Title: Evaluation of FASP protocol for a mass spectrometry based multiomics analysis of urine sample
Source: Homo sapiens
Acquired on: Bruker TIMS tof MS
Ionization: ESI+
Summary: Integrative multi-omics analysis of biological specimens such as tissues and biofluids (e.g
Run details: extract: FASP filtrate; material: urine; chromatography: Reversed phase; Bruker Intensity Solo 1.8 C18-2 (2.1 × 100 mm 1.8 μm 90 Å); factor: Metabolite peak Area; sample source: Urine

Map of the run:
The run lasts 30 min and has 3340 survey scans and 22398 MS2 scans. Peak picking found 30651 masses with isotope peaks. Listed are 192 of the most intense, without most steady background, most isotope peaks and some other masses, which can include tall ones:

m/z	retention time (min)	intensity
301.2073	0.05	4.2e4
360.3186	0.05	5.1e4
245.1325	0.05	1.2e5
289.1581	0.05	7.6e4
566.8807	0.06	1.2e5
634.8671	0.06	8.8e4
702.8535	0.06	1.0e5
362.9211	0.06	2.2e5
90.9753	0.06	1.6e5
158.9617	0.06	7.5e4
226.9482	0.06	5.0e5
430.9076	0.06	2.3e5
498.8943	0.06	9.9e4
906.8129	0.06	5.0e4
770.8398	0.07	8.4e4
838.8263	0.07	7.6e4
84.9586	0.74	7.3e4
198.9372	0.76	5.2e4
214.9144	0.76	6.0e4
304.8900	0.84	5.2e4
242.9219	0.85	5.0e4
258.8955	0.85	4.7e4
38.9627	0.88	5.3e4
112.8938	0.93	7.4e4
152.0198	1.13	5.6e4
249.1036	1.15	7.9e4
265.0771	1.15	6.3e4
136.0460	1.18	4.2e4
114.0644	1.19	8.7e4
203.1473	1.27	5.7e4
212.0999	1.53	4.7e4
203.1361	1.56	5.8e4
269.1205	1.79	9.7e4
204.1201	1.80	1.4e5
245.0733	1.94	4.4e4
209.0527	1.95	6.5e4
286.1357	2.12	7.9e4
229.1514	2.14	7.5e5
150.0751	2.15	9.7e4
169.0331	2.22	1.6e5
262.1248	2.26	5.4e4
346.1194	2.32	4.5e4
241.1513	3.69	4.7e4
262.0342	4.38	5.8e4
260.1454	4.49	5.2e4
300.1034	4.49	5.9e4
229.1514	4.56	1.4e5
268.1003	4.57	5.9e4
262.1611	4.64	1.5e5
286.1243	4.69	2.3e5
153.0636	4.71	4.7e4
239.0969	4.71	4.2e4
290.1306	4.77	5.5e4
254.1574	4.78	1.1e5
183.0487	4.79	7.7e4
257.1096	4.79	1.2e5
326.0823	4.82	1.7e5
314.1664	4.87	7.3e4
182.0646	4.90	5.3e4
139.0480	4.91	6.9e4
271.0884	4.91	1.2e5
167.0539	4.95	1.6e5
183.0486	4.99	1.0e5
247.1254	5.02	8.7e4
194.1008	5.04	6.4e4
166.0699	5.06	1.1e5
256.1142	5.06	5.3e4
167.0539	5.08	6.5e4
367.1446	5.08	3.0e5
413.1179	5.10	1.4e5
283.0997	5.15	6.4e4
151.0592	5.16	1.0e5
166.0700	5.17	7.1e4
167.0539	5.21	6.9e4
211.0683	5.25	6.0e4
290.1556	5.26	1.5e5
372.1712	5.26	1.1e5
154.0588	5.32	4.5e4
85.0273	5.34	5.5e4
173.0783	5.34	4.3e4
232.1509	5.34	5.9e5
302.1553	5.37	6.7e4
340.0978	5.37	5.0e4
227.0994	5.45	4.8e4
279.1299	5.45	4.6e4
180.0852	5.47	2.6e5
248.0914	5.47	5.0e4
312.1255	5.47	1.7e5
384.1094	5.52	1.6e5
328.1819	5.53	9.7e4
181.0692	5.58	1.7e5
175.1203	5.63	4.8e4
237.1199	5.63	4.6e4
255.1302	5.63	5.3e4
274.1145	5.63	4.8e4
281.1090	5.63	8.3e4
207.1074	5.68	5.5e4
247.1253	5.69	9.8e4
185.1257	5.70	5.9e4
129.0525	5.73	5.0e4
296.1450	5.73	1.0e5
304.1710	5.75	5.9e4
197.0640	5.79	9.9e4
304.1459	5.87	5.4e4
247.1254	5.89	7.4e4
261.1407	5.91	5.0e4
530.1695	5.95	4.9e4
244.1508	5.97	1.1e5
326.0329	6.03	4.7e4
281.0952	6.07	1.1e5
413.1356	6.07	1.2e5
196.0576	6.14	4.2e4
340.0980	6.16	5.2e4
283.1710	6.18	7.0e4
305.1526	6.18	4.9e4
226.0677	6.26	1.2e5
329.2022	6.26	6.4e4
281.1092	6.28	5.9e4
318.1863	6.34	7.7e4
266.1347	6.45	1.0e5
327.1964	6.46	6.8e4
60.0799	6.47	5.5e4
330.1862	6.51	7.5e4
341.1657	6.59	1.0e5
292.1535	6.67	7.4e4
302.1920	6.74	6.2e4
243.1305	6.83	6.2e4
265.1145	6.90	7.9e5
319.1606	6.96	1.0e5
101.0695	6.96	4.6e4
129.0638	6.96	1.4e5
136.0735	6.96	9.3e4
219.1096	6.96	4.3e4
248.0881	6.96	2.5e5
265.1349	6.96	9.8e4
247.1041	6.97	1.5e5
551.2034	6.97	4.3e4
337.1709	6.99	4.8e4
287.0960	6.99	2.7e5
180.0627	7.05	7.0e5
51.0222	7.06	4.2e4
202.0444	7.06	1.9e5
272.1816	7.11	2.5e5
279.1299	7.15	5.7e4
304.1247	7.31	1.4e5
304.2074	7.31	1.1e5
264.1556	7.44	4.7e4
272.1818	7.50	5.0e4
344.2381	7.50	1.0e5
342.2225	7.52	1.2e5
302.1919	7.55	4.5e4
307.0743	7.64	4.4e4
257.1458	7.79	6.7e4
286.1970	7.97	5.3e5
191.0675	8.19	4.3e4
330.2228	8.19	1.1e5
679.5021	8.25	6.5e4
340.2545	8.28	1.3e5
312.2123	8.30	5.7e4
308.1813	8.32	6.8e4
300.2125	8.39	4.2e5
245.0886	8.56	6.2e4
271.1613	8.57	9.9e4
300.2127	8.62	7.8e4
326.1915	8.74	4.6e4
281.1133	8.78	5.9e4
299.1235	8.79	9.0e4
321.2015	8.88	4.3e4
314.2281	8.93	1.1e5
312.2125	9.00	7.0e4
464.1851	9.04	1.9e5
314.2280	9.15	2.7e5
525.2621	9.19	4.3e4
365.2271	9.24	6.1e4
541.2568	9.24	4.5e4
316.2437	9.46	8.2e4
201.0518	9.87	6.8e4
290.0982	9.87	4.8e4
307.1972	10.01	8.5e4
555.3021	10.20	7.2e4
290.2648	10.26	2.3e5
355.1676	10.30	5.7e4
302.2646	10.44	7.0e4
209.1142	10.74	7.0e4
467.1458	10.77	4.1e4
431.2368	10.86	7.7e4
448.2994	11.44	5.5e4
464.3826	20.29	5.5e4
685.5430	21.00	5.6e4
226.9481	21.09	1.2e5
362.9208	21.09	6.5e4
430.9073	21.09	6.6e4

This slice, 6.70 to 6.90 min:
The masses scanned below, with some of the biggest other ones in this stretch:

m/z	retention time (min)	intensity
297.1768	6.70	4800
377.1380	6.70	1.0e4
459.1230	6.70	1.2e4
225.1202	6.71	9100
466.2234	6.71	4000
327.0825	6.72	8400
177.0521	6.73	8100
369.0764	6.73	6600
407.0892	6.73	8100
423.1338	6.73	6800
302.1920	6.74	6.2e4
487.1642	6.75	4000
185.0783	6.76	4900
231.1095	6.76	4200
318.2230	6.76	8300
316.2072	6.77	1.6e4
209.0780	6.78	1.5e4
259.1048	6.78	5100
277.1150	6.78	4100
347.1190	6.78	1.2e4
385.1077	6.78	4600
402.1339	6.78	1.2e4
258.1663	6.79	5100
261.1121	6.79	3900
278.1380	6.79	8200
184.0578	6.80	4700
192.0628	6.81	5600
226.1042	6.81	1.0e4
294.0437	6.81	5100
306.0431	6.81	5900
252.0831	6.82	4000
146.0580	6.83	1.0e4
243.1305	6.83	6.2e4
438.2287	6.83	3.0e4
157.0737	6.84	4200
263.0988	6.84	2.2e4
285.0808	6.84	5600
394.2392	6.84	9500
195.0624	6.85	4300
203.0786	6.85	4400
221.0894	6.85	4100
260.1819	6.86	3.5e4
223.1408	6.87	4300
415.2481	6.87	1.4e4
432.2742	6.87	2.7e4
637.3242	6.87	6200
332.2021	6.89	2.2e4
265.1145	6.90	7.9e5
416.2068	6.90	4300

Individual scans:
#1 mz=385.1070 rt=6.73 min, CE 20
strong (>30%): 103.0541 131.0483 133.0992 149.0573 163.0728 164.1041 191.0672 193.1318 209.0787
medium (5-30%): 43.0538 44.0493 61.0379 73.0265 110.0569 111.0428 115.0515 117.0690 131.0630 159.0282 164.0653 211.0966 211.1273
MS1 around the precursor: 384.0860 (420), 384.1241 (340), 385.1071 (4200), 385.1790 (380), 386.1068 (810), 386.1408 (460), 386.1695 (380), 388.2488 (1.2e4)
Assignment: Ion formula probably C17H21O10+. Another ion of the same compound would help confirm this. (p = 0.66)

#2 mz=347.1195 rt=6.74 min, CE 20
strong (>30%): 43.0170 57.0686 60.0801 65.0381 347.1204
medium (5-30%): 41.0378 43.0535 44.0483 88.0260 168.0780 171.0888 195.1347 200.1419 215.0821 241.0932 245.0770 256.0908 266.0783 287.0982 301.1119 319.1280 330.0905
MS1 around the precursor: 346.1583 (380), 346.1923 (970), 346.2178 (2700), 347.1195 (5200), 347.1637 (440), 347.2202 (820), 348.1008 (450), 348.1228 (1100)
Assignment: Tentative formulas, best first: C17H19N2O6+, score 0.73; C15H20N2NaO6+, score 0.10. The first would be C17H18N2O6 as [M+H]+. Losses from the precursor: CO to 319.1280, CH2O2 to 301.1119, C2H4O2 to 287.0982, C6H8O6 to 171.0888. Low-mass fragments fit 60.0801 C3H10N+, 57.0686 C4H9+, 44.0483 C2H6N+, 43.0170 C2H3O+, 41.0378 C3H5+.

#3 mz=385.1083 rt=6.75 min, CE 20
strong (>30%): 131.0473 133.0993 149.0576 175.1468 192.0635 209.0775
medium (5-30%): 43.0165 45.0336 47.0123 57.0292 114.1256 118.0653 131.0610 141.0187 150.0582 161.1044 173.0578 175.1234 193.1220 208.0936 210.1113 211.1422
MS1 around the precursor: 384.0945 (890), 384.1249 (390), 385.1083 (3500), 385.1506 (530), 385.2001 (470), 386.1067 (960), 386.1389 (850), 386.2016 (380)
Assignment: Ion formula probably C17H21O10+. Another ion of the same compound would help confirm this. (p = 0.67)

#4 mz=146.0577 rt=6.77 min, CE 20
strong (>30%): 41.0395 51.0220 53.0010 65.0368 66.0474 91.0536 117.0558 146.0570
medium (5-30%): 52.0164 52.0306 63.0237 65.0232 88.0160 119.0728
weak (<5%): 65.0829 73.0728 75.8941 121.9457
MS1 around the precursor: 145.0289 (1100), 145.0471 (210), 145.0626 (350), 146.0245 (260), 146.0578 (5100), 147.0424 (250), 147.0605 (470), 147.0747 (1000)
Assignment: Tentative formulas, best first: C9H8NO+, score 0.65. Low-mass fragments fit 52.0164 C3H2N+, 41.0395 C3H5+.

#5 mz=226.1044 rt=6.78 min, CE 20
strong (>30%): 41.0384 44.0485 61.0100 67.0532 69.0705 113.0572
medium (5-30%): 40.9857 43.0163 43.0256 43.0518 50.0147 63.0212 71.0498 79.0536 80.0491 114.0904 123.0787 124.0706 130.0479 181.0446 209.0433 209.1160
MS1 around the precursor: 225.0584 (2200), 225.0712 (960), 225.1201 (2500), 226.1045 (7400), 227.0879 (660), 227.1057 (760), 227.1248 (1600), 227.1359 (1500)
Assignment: Likely formula C11H15NO4 ([M+H]+, ion C11H16NO4+). This scan alone may not settle the call. (p = 0.77).
Structure candidates for C11H15NO4 [M+H]+, most likely first:
- 23% CC(C)(C)C1OC(=O)C2(C=O)CCC(=O)N12
- 6% CC=CC=CC(=O)N1CC(O)CC1C(=O)O
- 71% other

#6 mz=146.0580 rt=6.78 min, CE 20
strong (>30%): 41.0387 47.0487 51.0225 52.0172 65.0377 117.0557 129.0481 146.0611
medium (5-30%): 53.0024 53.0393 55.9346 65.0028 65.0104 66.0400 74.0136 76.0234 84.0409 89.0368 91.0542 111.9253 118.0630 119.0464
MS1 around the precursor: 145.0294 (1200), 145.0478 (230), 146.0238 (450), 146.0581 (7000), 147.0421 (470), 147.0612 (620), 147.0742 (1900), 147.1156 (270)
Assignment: Ion formula probably C9H8NO+. (p = 0.56)

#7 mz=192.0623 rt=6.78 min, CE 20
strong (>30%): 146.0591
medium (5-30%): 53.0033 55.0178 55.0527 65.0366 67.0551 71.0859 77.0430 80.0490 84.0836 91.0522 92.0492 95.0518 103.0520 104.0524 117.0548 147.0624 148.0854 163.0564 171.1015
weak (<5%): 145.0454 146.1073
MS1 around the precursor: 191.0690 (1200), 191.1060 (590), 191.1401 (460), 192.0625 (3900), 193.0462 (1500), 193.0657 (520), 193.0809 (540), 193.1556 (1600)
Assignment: Ion formula probably C10H10NO3+. This scan alone may not settle the call. (p = 0.75)

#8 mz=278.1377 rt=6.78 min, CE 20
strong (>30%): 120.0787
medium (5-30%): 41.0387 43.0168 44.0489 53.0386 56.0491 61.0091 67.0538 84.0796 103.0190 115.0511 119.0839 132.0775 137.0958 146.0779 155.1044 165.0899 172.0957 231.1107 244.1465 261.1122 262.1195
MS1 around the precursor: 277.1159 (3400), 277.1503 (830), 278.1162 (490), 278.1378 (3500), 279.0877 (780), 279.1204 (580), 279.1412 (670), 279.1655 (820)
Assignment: Losses from the precursor: NH3 to 261.1122. Low-mass fragments fit 84.0796 C5H10N+, 56.0491 C3H6N+, 44.0489 C2H6N+, 43.0168 C2H3O+, 41.0387 C3H5+.

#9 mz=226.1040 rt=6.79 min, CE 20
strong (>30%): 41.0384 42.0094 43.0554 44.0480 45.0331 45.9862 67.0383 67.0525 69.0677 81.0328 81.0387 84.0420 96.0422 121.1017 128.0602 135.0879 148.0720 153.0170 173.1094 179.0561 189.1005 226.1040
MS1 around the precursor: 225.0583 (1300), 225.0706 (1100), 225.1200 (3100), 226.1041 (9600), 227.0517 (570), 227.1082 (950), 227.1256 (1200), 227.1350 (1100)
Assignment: Likely formula C11H15NO4 ([M+H]+, ion C11H16NO4+). This scan alone may not settle the call. (p = 0.77).
Structure candidates for C11H15NO4 [M+H]+, most likely first:
- 23% CC(C)(C)C1OC(=O)C2(C=O)CCC(=O)N12
- 6% CC=CC=CC(=O)N1CC(O)CC1C(=O)O
- 71% other

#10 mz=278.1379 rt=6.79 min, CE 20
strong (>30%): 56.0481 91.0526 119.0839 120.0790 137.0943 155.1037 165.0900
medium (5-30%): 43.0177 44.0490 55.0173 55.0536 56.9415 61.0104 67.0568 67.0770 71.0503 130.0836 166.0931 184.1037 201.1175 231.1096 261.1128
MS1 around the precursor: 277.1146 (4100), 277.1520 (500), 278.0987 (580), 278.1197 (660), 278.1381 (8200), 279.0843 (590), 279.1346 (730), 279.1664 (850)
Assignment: Losses from the precursor: NH3 to 261.1128. Low-mass fragments fit 71.0503 C4H7O+, 56.0481 C3H6N+, 55.0536 C4H7+, 55.0173 C3H3O+, 44.0490 C2H6N+.

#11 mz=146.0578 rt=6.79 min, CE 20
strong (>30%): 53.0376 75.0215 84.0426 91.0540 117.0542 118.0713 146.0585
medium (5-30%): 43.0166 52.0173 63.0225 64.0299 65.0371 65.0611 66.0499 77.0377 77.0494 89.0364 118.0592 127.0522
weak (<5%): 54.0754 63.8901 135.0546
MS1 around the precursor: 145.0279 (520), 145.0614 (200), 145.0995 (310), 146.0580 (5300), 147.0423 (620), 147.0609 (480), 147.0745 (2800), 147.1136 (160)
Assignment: Elutes with scan 7, which has this ion among its fragments, so it may be a piece formed before the scan. Going by this scan only: Assigned product ions: 91.0540 C7H7+, 77.0377 C6H5+, 63.0225 C5H3+, 53.0376 C4H5+, 52.0173 C3H2N+, 43.0166 C2H3O+. Ion formula probably C9H8NO+. (p = 0.58)

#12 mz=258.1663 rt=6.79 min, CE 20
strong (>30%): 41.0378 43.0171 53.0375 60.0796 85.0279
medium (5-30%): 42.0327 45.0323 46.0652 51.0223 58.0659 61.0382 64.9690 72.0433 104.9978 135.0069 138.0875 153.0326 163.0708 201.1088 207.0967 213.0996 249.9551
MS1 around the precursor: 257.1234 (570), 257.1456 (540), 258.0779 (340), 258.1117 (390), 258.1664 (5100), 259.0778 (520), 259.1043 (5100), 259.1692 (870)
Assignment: Ion formula probably C13H24NO4+. This scan alone may not settle the call. (p = 0.80)

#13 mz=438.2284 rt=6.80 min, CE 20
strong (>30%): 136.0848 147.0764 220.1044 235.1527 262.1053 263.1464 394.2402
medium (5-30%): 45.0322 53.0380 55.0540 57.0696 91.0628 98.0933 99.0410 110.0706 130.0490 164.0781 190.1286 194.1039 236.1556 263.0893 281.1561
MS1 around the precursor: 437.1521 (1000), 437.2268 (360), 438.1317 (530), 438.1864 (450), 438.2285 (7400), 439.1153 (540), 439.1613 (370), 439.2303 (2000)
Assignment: Losses from the precursor: CO2 to 394.2402, C8H13NO5 to 235.1527. Low-mass fragments fit 57.0696 C4H9+, 55.0540 C4H7+, 45.0322 C2H5O+.

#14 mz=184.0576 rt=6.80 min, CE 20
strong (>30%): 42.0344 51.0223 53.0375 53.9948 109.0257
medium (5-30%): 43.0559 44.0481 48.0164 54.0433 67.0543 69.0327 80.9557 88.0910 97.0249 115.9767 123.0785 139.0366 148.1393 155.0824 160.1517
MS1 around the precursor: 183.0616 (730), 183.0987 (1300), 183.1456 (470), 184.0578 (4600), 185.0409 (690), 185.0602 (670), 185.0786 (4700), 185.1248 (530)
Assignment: Composition C8H10NO4+; not identified further. This scan alone may not settle the call. (p = 0.92).
Structure candidates for C8H9NO4 [M+H]+, most likely first:
- 14% 2-[(5-methylfuran-2-carbonyl)amino]acetic acid, Cc1ccc(C(=O)NCC(=O)O)o1
- 7% 2-[(2-methylfuran-3-carbonyl)amino]acetic acid, Cc1occc1C(=O)NCC(=O)O
- 79% other

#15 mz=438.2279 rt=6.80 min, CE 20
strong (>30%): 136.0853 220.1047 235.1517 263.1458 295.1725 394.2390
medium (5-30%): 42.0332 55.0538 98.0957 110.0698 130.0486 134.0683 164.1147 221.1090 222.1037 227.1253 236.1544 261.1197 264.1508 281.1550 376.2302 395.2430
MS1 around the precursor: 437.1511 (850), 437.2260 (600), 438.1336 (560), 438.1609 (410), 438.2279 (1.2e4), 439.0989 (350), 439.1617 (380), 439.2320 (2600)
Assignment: Losses from the precursor: CO2 to 394.2390, C8H13NO5 to 235.1517. Low-mass fragments fit 98.0957 C6H12N+, 55.0538 C4H7+, 42.0332 C2H4N+.

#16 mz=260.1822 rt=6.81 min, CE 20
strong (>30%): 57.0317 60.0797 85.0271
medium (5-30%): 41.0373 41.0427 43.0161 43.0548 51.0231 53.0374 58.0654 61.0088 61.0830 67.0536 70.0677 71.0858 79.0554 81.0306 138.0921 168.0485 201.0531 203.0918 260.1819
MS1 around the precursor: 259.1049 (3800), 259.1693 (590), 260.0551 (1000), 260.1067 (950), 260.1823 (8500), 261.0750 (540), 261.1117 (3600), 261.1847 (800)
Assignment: Ion formula probably C13H26NO4+. (p = 0.60)

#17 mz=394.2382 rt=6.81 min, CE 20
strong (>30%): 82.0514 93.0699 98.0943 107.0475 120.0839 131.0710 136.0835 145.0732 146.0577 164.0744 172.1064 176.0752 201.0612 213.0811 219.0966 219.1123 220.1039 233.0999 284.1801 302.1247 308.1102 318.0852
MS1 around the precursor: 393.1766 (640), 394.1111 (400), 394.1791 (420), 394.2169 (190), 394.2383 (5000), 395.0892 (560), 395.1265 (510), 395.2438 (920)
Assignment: Low-mass fragments fit 98.0943 C6H12N+, 93.0699 C7H9+.

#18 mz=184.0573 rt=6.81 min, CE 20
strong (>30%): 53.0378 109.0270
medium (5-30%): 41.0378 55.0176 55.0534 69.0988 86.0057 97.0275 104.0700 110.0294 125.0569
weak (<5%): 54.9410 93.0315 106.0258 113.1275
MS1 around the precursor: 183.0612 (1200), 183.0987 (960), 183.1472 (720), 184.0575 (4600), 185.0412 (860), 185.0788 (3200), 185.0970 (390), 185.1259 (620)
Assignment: Ion formula probably C8H10NO4+. This scan alone may not settle the call. (p = 0.83)

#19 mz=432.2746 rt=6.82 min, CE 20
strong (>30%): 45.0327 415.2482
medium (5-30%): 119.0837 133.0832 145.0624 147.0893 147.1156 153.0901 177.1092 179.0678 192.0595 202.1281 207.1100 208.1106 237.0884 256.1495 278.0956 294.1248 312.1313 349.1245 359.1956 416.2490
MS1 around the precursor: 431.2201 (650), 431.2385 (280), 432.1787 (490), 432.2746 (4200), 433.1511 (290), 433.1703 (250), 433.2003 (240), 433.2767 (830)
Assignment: Tentatively Nonaethylene glycol, OCCOCCOCCOCCOCCOCCOCCOCCOCCO (C18H38O10, [M+NH4]+). (p = 0.64). Likely class: Organooxygen compounds. This scan alone may not settle the call.
Structure candidates for C18H38O10 [M+NH4]+, most likely first:
- 64% Nonaethylene glycol, OCCOCCOCCOCCOCCOCCOCCOCCOCCO
- 36% other

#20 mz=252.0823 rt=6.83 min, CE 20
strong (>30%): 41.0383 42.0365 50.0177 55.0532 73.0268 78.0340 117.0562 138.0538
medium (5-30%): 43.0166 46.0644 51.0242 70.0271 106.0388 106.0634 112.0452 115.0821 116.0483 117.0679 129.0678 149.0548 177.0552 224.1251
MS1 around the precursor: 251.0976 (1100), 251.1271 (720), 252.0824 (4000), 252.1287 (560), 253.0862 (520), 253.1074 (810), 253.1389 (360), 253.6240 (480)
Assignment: Tentative formulas, best first: C10H13F3NO3+, score 0.54; C12H14NO5+, score 0.19. The first would be C10H12F3NO3 as [M+H]+. Low-mass fragments fit 73.0268 C3H5O2+, 70.0271 C3H4NO+, 55.0532 C4H7+, 46.0644 C2H8N+, 41.0383 C3H5+.

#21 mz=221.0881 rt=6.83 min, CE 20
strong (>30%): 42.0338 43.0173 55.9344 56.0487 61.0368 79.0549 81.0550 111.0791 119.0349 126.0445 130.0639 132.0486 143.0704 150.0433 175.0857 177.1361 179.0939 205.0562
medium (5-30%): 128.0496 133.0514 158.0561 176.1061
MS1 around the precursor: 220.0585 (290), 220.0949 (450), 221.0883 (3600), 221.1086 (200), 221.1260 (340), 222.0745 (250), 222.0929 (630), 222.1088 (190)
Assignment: Tentative formulas, best first: C11H13N2O3+, score 0.57. The first would be C11H12N2O3 as [M+H]+. If C11H13N2O3+: assigned ions: 175.0857 C10H11N2O+, 130.0639 C9H8N+, 43.0173 C2H3O+.

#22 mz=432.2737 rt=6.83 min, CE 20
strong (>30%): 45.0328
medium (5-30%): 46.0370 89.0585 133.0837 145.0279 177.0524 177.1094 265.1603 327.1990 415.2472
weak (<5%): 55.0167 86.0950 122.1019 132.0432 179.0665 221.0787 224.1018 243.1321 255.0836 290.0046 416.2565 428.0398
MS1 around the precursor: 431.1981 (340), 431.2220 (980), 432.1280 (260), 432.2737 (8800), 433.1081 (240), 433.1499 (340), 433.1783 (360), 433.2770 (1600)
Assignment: Fragment formulas: 177.1094 C8H17O4+, 177.0524 C10H9O3+, 133.0837 C6H13O3+, 45.0328 C2H5O+. Tentatively Nonaethylene glycol, OCCOCCOCCOCCOCCOCCOCCOCCOCCO (C18H38O10, [M+NH4]+). (p = 0.66). Likely class: Organooxygen compounds.
Structure candidates for C18H38O10 [M+NH4]+, most likely first:
- 66% Nonaethylene glycol, OCCOCCOCCOCCOCCOCCOCCOCCOCCO
- 34% other

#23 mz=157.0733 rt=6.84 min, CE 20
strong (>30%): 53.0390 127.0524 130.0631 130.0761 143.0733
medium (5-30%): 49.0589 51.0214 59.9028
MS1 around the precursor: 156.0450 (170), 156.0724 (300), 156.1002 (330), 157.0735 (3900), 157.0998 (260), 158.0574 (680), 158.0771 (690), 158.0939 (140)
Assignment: Tentative formulas, best first: C10H9N2+, score 0.72. The first would be C10H8N2 as [M+H]+. If C10H9N2+: assigned product ions: 130.0631 C9H8N+, 53.0390 C4H5+. Losses from the precursor: HCN to 130.0631.

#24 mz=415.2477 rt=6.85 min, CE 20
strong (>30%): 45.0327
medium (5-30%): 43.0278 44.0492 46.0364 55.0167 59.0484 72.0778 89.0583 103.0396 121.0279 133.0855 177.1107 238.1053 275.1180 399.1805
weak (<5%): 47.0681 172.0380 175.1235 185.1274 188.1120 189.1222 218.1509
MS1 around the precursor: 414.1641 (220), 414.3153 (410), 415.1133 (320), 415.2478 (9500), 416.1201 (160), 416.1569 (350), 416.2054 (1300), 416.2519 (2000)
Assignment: Comes out with scan 19, and together they fit one molecule, C18H38O10, as [M+NH4]+ there and [M+H]+ here. Tentatively Nonaethylene glycol, OCCOCCOCCOCCOCCOCCOCCOCCOCCO (C18H38O10, [M+H]+). Another ion of the same compound would help confirm this. (p = 0.61)

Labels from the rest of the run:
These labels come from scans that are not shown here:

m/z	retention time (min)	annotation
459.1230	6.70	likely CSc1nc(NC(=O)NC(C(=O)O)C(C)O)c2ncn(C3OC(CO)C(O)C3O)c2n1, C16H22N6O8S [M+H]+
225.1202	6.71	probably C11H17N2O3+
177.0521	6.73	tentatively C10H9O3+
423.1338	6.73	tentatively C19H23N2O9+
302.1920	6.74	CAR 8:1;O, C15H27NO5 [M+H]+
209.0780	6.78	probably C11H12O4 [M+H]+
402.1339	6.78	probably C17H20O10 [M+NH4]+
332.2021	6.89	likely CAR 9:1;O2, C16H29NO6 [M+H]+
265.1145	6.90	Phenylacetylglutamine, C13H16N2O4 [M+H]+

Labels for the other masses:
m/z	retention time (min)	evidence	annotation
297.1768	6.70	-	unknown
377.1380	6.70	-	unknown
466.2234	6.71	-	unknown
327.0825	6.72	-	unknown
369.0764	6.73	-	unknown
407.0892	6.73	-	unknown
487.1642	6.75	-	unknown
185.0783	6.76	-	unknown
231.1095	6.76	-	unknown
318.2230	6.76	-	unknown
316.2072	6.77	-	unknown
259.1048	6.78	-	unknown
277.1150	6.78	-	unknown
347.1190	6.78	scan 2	unknown
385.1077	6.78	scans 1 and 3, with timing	probably [M+H]+ of the molecule that gives 402.1339 (C17H20O10)
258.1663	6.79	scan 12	tentatively C13H24NO4+
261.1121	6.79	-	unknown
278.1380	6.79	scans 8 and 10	unknown
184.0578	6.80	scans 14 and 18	probably C8H10NO4+
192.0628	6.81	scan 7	tentatively C10H10NO3+
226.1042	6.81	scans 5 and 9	probably C11H15NO4 [M+H]+
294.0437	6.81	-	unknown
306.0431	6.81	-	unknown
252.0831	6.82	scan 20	unknown
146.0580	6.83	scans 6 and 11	tentatively C9H8NO+
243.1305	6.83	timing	probably [M+NH4]+ of the molecule that gives 226.1042 (C11H15NO4)
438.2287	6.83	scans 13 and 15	unknown
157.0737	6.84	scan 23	unknown
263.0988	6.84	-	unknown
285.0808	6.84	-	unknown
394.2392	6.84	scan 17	unknown
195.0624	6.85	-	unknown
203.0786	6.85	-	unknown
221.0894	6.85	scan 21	unknown
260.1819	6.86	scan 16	tentatively C13H26NO4+
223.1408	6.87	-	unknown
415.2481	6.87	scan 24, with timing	probably [M+H]+ of the molecule that gives 432.2742 (tentatively Nonaethylene glycol), usually a lab contaminant
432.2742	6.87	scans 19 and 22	tentatively Nonaethylene glycol, C18H38O10 [M+NH4]+, usually a lab contaminant
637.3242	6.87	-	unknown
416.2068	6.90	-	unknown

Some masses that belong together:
- At 6.78 min, 2 masses probably come from one molecule, C17H20O10: 402.1339 [M+NH4]+ and 385.1077 [M+H]+.
- At 6.81 min, 2 masses probably come from one molecule, C11H15NO4: 226.1042 [M+H]+ and 243.1305 [M+NH4]+.
- At 6.87 min, 2 masses probably come from one molecule, tentatively Nonaethylene glycol (C18H38O10), usually a lab contaminant: 432.2742 [M+NH4]+ and 415.2481 [M+H]+.